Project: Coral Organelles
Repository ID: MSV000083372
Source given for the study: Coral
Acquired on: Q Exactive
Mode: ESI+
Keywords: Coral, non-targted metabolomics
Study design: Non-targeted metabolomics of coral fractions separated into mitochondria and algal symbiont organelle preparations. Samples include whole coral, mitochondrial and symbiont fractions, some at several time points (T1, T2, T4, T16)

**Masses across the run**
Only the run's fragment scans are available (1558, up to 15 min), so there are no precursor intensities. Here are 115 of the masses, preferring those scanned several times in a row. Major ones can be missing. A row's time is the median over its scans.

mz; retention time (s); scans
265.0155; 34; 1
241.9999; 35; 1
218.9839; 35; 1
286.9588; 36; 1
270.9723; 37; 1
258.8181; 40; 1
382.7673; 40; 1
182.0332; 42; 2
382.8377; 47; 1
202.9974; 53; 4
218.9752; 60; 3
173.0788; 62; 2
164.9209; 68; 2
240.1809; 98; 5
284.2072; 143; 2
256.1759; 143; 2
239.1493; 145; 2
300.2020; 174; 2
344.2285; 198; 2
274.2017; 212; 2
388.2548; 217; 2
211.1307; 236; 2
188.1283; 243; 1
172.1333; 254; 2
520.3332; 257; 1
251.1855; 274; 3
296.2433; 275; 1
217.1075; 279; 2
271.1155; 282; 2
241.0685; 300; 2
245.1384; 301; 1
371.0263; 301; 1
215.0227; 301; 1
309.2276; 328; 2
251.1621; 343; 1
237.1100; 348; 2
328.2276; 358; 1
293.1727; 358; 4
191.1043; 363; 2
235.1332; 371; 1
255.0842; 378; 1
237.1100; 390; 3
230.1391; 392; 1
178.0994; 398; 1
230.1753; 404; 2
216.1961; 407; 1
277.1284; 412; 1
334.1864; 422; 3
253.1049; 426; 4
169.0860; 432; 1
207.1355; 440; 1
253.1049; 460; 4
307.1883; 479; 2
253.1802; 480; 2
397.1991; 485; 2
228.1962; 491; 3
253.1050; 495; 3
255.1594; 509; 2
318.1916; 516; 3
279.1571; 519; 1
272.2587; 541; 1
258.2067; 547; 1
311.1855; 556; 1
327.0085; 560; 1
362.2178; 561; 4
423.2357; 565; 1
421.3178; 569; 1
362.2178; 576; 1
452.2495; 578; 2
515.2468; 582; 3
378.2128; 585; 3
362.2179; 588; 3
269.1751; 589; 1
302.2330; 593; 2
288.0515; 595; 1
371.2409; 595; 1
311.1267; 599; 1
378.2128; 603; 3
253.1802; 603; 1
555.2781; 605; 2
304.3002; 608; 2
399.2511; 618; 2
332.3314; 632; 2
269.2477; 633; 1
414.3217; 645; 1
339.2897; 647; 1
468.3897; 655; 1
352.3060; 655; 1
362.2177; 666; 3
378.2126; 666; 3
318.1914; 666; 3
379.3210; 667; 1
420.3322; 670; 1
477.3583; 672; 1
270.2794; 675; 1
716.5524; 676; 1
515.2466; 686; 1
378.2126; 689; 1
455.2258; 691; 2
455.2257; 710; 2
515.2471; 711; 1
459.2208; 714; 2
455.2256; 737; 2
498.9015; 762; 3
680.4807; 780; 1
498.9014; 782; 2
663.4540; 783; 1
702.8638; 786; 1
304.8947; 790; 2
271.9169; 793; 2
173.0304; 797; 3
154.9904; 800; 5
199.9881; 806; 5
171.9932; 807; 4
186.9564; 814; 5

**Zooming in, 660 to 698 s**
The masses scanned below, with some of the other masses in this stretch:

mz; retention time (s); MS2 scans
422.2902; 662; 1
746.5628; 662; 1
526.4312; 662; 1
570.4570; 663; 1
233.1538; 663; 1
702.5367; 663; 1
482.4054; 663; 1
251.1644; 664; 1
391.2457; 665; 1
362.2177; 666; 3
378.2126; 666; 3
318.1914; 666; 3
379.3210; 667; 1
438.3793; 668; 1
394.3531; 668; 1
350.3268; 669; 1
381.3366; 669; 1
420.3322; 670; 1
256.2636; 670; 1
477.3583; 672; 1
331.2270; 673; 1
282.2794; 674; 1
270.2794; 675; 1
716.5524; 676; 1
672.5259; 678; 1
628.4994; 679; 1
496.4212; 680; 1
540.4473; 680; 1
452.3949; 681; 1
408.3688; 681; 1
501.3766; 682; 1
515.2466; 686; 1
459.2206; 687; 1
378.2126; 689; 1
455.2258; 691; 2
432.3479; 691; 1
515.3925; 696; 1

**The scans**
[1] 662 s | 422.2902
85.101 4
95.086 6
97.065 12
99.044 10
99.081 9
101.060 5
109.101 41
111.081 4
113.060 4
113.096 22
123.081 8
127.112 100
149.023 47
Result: Ion formula probably C24H40NO5+. Confidence 0.86.
Peak formulas, by exact mass: 85.101 C6H13+; 95.086 C7H11+; 97.065 C6H9O+; 99.044 C5H7O2+; 99.081 C6H11O+; 101.060 C5H9O2+; 109.101 C8H13+; 111.081 C7H11O+; 113.060 C6H9O2+; 113.096 C7H13O+; 127.112 C8H15O+; 149.023 C8H5O3+

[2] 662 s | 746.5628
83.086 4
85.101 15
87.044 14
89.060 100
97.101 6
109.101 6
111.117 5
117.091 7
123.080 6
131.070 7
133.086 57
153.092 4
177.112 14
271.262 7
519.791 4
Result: Likely formula C37H76O13 ([M+NH4]+, ion C37H80NO13+). Confidence 0.75.
Peak formulas, by exact mass: 83.086 C6H11+; 85.101 C6H13+; 87.044 C4H7O2+; 89.060 C4H9O2+; 97.101 C7H13+; 109.101 C8H13+; 111.117 C8H15+; 117.091 C6H13O2+; 131.070 C6H11O3+; 133.086 C6H13O3+; 153.092 C9H13O2+; 177.112 C8H17O4+; 271.262 C17H35O2+
Possible structures for C37H76O13 [M+NH4]+ (probability): CCCCCCCCCCCCCOCCOCCOCCOCCOCCOCCOCCOCCOCCOCCOCCOCCO: 0.37; CC(C)CCCCCCCCCCOCCOCCOCCOCCOCCOCCOCCOCCOCCOCCOCCOCCO: 0.04; not listed: 0.59

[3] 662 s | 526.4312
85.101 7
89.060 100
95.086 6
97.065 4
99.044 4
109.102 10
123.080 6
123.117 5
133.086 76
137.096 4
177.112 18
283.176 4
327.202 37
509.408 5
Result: Likely formula C27H56O8 ([M+NH4]+, ion C27H60NO8+). Confidence 0.96. Class: Organooxygen compounds.
Peak formulas, by exact mass: 85.101 C6H13+; 95.086 C7H11+; 97.065 C6H9O+; 99.044 C5H7O2+; 109.102 C8H13+; 123.117 C9H15+; 137.096 C9H13O+; 283.176 C12H27O7+; 327.202 C14H31O8+
Possible structures for C27H56O8 [M+NH4]+ (probability): CCCCCCCCCCCCCOCCOCCOCCOCCOCCOCCOCCO: 0.19; CCCCCCCCCCCC(C)OCCOCCOCCOCCOCCOCCOCCO (in silico): 0.10; not listed: 0.71

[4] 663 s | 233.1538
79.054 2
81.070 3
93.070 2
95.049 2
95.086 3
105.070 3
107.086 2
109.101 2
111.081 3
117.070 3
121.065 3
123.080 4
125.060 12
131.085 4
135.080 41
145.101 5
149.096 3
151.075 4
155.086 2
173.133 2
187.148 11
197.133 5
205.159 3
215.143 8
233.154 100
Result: Composition C15H21O2+; not identified further. Confidence 1.00.
Peak formulas, by exact mass: 79.054 C6H7+; 81.070 C6H9+; 93.070 C7H9+; 95.049 C6H7O+; 95.086 C7H11+; 105.070 C8H9+; 107.086 C8H11+; 109.101 C8H13+; 111.081 C7H11O+; 117.070 C9H9+; 121.065 C8H9O+; 125.060 C7H9O2+; 131.085 C10H11+; 135.080 C9H11O+ (loss of C6H10O); 145.101 C11H13+ (loss of C4H8O2); 149.096 C10H13O+ (loss of C5H8O); 151.075 C9H11O2+ (loss of C6H10); 155.086 C12H11+; 173.133 C13H17+ (loss of C2H4O2); 187.148 C14H19+ (loss of CH2O2); 197.133 C15H17+ (loss of 2 H2O); 205.159 C14H21O+ (loss of CO); 215.143 C15H19O+ (loss of H2O); 233.154 C15H21O2+ (precursor)

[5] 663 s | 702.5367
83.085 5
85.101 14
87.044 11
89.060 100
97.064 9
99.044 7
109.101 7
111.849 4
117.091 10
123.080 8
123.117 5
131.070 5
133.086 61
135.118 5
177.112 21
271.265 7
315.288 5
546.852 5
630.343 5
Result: Likely formula C35H72O12 ([M+NH4]+, ion C35H76NO12+). Confidence 0.77.
Peak formulas, by exact mass: 83.085 C6H11+; 85.101 C6H13+; 87.044 C4H7O2+; 89.060 C4H9O2+; 97.064 C6H9O+; 99.044 C5H7O2+; 109.101 C8H13+; 117.091 C6H13O2+; 123.117 C9H15+; 131.070 C6H11O3+; 133.086 C6H13O3+; 135.118 C10H15+; 177.112 C8H17O4+
Possible structures for C35H72O12 [M+NH4]+ (probability): CCCCCCCCCCCCCOCCOCCOCCOCCOCCOCCOCCOCCOCCOCCOCCO: 0.47; CC(C)CCCCCCCCCCOCCOCCOCCOCCOCCOCCOCCOCCOCCOCCOCCO: 0.04; not listed: 0.49

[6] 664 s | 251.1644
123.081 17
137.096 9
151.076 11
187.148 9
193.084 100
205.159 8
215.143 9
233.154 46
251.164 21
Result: Composition C15H23O3+; not identified further. Another ion of the same compound would help confirm this.

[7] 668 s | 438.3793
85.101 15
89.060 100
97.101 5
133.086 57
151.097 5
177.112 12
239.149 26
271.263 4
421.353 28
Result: Likely formula C23H48O6 ([M+NH4]+, ion C23H52NO6+). Confidence 0.98. Class: Organooxygen compounds.
Peak formulas, by exact mass: 85.101 C6H13+; 97.101 C7H13+; 151.097 C6H15O4+; 239.149 C10H23O6+; 421.353 C23H49O6+ (loss of NH3)

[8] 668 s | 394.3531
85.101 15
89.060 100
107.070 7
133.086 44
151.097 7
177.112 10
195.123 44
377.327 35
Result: Likely formula C21H44O5 ([M+NH4]+, ion C21H48NO5+). Confidence 0.95. Class: Organooxygen compounds.
Peak formulas, by exact mass: 85.101 C6H13+; 107.070 C4H11O3+; 151.097 C6H15O4+; 195.123 C8H19O5+; 377.327 C21H45O5+ (loss of NH3)
Possible structures for C21H44O5 [M+NH4]+ (probability): 2-[2-[2-(2-tridecoxyethoxy)ethoxy]ethoxy]ethanol, CCCCCCCCCCCCCOCCOCCOCCOCCO: 0.13; 2-[2-[2-(2-tridecan-7-yloxyethoxy)ethoxy]ethoxy]ethanol, CCCCCCC(CCCCCC)OCCOCCOCCOCCO: 0.06; CCCCCCCCCCCC(C)OCCOCCOCCOCCO (in silico): 0.04; not listed: 0.77

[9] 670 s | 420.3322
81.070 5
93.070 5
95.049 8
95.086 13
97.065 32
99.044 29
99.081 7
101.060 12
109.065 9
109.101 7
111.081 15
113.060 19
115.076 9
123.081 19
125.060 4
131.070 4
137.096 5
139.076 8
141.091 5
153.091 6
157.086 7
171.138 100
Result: Tentative formulas, best first: C22H46NO6+, score 0.80. If right, neutral C22H42O6, [M+NH4]+. Assuming C22H46NO6+: fragment formulas: 171.138 C10H19O2+, 157.086 C8H13O3+, 153.091 C9H13O2+, 141.091 C8H13O2+, 139.076 C8H11O2+, 137.096 C9H13O+, 131.070 C6H11O3+, 125.060 C7H9O2+, 115.076 C6H11O2+, 113.060 C6H9O2+, 111.081 C7H11O+, 109.101 C8H13+, 109.065 C7H9O+, 101.060 C5H9O2+, 99.081 C6H11O+, 99.044 C5H7O2+, 97.065 C6H9O+, 95.086 C7H11+, 95.049 C6H7O+, 93.070 C7H9+, 81.070 C6H9+. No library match.

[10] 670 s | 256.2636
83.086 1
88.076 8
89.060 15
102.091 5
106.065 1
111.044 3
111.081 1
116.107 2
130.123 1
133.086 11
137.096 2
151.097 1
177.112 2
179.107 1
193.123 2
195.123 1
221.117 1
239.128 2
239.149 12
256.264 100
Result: Ion formula probably C16H34NO+. This spectrum alone may not be enough to confirm it.

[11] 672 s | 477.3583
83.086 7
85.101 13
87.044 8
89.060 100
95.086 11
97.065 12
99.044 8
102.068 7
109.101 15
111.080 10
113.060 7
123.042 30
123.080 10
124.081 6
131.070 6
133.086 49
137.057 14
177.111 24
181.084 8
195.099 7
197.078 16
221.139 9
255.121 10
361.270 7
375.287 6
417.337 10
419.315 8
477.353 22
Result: By mass alone: 133.086 C6H13O3+, 131.070 C6H11O3+, 113.060 C6H9O2+, 111.080 C7H11O+, 109.101 C8H13+, 99.044 C5H7O2+, 97.065 C6H9O+, 95.086 C7H11+, 89.060 C4H9O2+, 87.044 C4H7O2+, 85.101 C6H13+, 83.086 C6H11+. Often a marker: 133.086 (polyethylene glycol unit), 89.060 (polyethylene glycol unit); isomers are possible. No confident formula. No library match.

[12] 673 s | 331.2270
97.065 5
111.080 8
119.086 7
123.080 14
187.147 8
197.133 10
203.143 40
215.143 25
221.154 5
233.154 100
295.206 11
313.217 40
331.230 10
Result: Composition C21H31O3+; not identified further. Confidence 1.00.
Peak formulas, by exact mass: 97.065 C6H9O+; 111.080 C7H11O+; 119.086 C9H11+; 187.147 C14H19+; 197.133 C15H17+; 203.143 C14H19O+; 215.143 C15H19O+; 221.154 C14H21O2+; 233.154 C15H21O2+ (loss of C6H10O); 295.206 C21H27O+ (loss of 2 H2O); 313.217 C21H29O2+ (loss of H2O); 331.230 C21H31O3+ (precursor)

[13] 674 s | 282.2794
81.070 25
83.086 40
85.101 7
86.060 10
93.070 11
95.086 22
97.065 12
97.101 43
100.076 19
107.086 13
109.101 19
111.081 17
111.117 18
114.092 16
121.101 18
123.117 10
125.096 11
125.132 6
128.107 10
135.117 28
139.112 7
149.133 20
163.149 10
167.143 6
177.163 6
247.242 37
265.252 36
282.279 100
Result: [M+H]+ of FA 18:1 amide, C18H35NO; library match, given at the level the spectrum supports.
Peak formulas, by exact mass: 81.070 C6H9+; 83.086 C6H11+; 85.101 C6H13+; 86.060 C4H8NO+; 93.070 C7H9+; 95.086 C7H11+; 97.065 C6H9O+; 97.101 C7H13+; 100.076 C5H10NO+; 107.086 C8H11+; 109.101 C8H13+; 111.081 C7H11O+; 111.117 C8H15+; 114.092 C6H12NO+; 121.101 C9H13+; 123.117 C9H15+; 125.096 C8H13O+; 125.132 C9H17+; 128.107 C7H14NO+; 135.117 C10H15+; 139.112 C9H15O+; 149.133 C11H17+; 167.143 C11H19O+; 247.242 C18H31+ (loss of H2O + NH3); 265.252 C18H33O+ (loss of NH3); 282.279 C18H36NO+ (precursor)

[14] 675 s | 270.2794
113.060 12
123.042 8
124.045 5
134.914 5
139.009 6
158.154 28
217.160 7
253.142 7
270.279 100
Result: Ion formula probably C17H36NO+.

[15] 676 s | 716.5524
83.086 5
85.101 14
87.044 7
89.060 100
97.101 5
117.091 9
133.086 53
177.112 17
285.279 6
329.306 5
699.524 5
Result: [M+NH4]+ of C36H74O12; a weak lead is CCCCCCCCCCCCCCOCCOCCOCCOCCOCCOCCOCCOCCOCCOCCOCCO or something close to it. Confidence 0.69.
Peak formulas, by exact mass: 83.086 C6H11+; 85.101 C6H13+; 87.044 C4H7O2+; 89.060 C4H9O2+; 97.101 C7H13+; 117.091 C6H13O2+; 133.086 C6H13O3+; 177.112 C8H17O4+; 285.279 C18H37O2+; 329.306 C20H41O3+; 699.524 C36H75O12+ (loss of NH3)

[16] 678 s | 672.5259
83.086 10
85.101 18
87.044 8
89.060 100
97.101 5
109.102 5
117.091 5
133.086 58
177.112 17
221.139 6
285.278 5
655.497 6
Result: Likely formula C34H70O11 ([M+NH4]+, ion C34H74NO11+). Confidence 0.96. Class: Organooxygen compounds.
Peak formulas, by exact mass: 83.086 C6H11+; 85.101 C6H13+; 87.044 C4H7O2+; 89.060 C4H9O2+; 97.101 C7H13+; 109.102 C8H13+; 117.091 C6H13O2+; 133.086 C6H13O3+; 177.112 C8H17O4+; 221.139 C10H21O5+
Possible structures for C34H70O11 [M+NH4]+ (probability): CCCCCCCCCCCCCCOCCOCCOCCOCCOCCOCCOCCOCCOCCOCCO: 0.50; not listed: 0.50

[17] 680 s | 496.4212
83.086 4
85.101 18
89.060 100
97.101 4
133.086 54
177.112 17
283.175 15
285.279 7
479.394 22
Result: [M+NH4]+ of C26H54O7; a weak lead is 3,6,9,12,15,18-Hexaoxadotriacontan-1-ol, CCCCCCCCCCCCCCOCCOCCOCCOCCOCCOCCO or something close to it. Confidence 0.59. Class: Organooxygen compounds.
Peak formulas, by exact mass: 83.086 C6H11+; 85.101 C6H13+; 97.101 C7H13+; 283.175 C12H27O7+; 479.394 C26H55O7+ (loss of NH3)

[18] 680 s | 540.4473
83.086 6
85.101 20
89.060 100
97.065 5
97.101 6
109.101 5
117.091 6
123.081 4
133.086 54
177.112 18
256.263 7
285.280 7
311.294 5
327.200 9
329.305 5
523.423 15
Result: [M+NH4]+ of C28H58O8; a weak lead is CCCCCCCCCCCCCCOCCOCCOCCOCCOCCOCCOCCO or something close to it. Confidence 0.50. Class: Organooxygen compounds.
Peak formulas, by exact mass: 83.086 C6H11+; 85.101 C6H13+; 97.065 C6H9O+; 97.101 C7H13+; 109.101 C8H13+; 117.091 C6H13O2+; 285.280 C18H37O2+

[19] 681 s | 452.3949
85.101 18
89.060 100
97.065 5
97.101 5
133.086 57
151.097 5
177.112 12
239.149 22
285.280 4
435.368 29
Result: [M+NH4]+ of C24H50O6; a weak lead is CCCCCCCCCCCCCCOCCOCCOCCOCCOCCO or something close to it. Confidence 0.54. Class: Organooxygen compounds.
Peak formulas, by exact mass: 85.101 C6H13+; 97.065 C6H9O+; 97.101 C7H13+; 151.097 C6H15O4+; 239.149 C10H23O6+; 435.368 C24H51O6+ (loss of NH3)

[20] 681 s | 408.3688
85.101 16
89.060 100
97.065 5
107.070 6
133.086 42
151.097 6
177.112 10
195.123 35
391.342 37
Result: [M+NH4]+ of C22H46O5; a weak lead is 2-[2-[2-(2-tetradecoxyethoxy)ethoxy]ethoxy]ethanol, CCCCCCCCCCCCCCOCCOCCOCCOCCO or something close to it. Confidence 0.68.
Peak formulas, by exact mass: 85.101 C6H13+; 97.065 C6H9O+; 107.070 C4H11O3+; 151.097 C6H15O4+; 195.123 C8H19O5+; 391.342 C22H47O5+ (loss of NH3)

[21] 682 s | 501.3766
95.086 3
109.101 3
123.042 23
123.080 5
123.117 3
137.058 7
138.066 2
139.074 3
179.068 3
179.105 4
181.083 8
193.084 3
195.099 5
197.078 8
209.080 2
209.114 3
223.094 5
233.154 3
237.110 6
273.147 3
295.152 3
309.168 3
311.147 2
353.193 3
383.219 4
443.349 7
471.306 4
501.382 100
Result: Comes out with scan 17, and the two masses fit one molecule, C26H54O7, as [M+NH4]+ there and [M+Na]+ here. Without that clue: By mass alone: 138.066 C6H8N3O+, 123.117 C9H15+, 109.101 C8H13+, 95.086 C7H11+. No confident formula. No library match.

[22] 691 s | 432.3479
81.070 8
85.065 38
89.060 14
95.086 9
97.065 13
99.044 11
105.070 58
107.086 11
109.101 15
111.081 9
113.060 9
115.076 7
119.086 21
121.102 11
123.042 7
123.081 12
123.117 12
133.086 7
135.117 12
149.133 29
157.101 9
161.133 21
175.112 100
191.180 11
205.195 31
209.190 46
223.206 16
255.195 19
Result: Composition C27H46NO3+; not identified further. Confidence 0.99.
Peak formulas, by exact mass: 81.070 C6H9+; 85.065 C5H9O+; 95.086 C7H11+; 97.065 C6H9O+; 99.044 C5H7O2+; 105.070 C8H9+; 107.086 C8H11+; 109.101 C8H13+; 111.081 C7H11O+; 113.060 C6H9O2+; 115.076 C6H11O2+; 119.086 C9H11+; 121.102 C9H13+; 123.117 C9H15+; 135.117 C10H15+; 149.133 C11H17+; 157.101 C12H13+; 161.133 C12H17+; 175.112 C12H15O+; 191.180 C14H23+; 205.195 C15H25+; 209.190 C14H25O+; 223.206 C15H27O+; 255.195 C15H27O3+

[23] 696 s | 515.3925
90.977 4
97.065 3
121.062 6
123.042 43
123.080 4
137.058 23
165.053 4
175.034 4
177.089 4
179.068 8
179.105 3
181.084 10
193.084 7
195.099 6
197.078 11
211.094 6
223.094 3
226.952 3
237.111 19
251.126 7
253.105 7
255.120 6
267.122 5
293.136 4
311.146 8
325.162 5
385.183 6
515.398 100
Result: By mass alone: 97.065 C6H9O+. Tentative formulas, best first: C27H56NaO7+, score 0.18. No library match.

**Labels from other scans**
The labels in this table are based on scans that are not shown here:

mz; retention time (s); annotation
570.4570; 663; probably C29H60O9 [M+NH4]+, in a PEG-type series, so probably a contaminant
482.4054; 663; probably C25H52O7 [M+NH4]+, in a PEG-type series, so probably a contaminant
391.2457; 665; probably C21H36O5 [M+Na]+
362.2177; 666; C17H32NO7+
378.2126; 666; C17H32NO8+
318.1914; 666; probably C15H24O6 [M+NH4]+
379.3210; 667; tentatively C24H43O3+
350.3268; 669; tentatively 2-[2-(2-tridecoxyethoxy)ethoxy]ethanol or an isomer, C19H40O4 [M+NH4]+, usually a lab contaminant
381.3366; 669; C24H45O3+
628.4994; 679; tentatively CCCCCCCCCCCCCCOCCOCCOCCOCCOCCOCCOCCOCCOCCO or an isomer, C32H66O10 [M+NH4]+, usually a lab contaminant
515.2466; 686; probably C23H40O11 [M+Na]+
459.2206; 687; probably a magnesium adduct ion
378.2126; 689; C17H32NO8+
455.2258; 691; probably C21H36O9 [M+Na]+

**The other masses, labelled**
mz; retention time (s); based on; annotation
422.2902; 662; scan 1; tentatively C24H40NO5+
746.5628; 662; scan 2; probably C37H76O13 [M+NH4]+
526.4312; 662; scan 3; probably C27H56O8 [M+NH4]+, in a PEG-type series, so probably a contaminant
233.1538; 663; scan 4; C15H21O2+
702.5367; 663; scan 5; probably C35H72O12 [M+NH4]+
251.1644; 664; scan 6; probably C15H23O3+
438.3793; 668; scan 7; probably C23H48O6 [M+NH4]+, in a PEG-type series, so probably a contaminant
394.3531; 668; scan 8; probably C21H44O5 [M+NH4]+, in a PEG-type series, so probably a contaminant
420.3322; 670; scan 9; no label
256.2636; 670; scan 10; tentatively C16H34NO+
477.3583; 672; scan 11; no label
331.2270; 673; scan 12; C21H31O3+
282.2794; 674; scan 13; putatively FA 18:1 amide, C18H35NO [M+H]+, usually a lab contaminant
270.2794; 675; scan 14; tentatively C17H36NO+
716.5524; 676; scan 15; tentatively CCCCCCCCCCCCCCOCCOCCOCCOCCOCCOCCOCCOCCOCCOCCOCCO or an isomer, C36H74O12 [M+NH4]+, usually a lab contaminant
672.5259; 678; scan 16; probably C34H70O11 [M+NH4]+
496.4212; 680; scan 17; tentatively 3,6,9,12,15,18-Hexaoxadotriacontan-1-ol or an isomer, C26H54O7 [M+NH4]+, usually a lab contaminant
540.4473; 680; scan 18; tentatively CCCCCCCCCCCCCCOCCOCCOCCOCCOCCOCCOCCO or an isomer, C28H58O8 [M+NH4]+, usually a lab contaminant
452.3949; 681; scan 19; tentatively CCCCCCCCCCCCCCOCCOCCOCCOCCOCCO or an isomer, C24H50O6 [M+NH4]+, usually a lab contaminant
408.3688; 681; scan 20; tentatively 2-[2-[2-(2-tetradecoxyethoxy)ethoxy]ethoxy]ethanol or an isomer, C22H46O5 [M+NH4]+, usually a lab contaminant
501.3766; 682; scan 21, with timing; probably [M+Na]+ of the molecule that gives 496.4212 (tentatively 3,6,9,12,15,18-Hexaoxadotriacontan-1-ol or an isomer), usually a lab contaminant
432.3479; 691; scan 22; C27H46NO3+
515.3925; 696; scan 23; no label

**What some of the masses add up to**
- At 680 s, 2 masses probably come from one molecule, tentatively 3,6,9,12,15,18-Hexaoxadotriacontan-1-ol or an isomer (C26H54O7), usually a lab contaminant: 496.4212 [M+NH4]+ and 501.3766 [M+Na]+.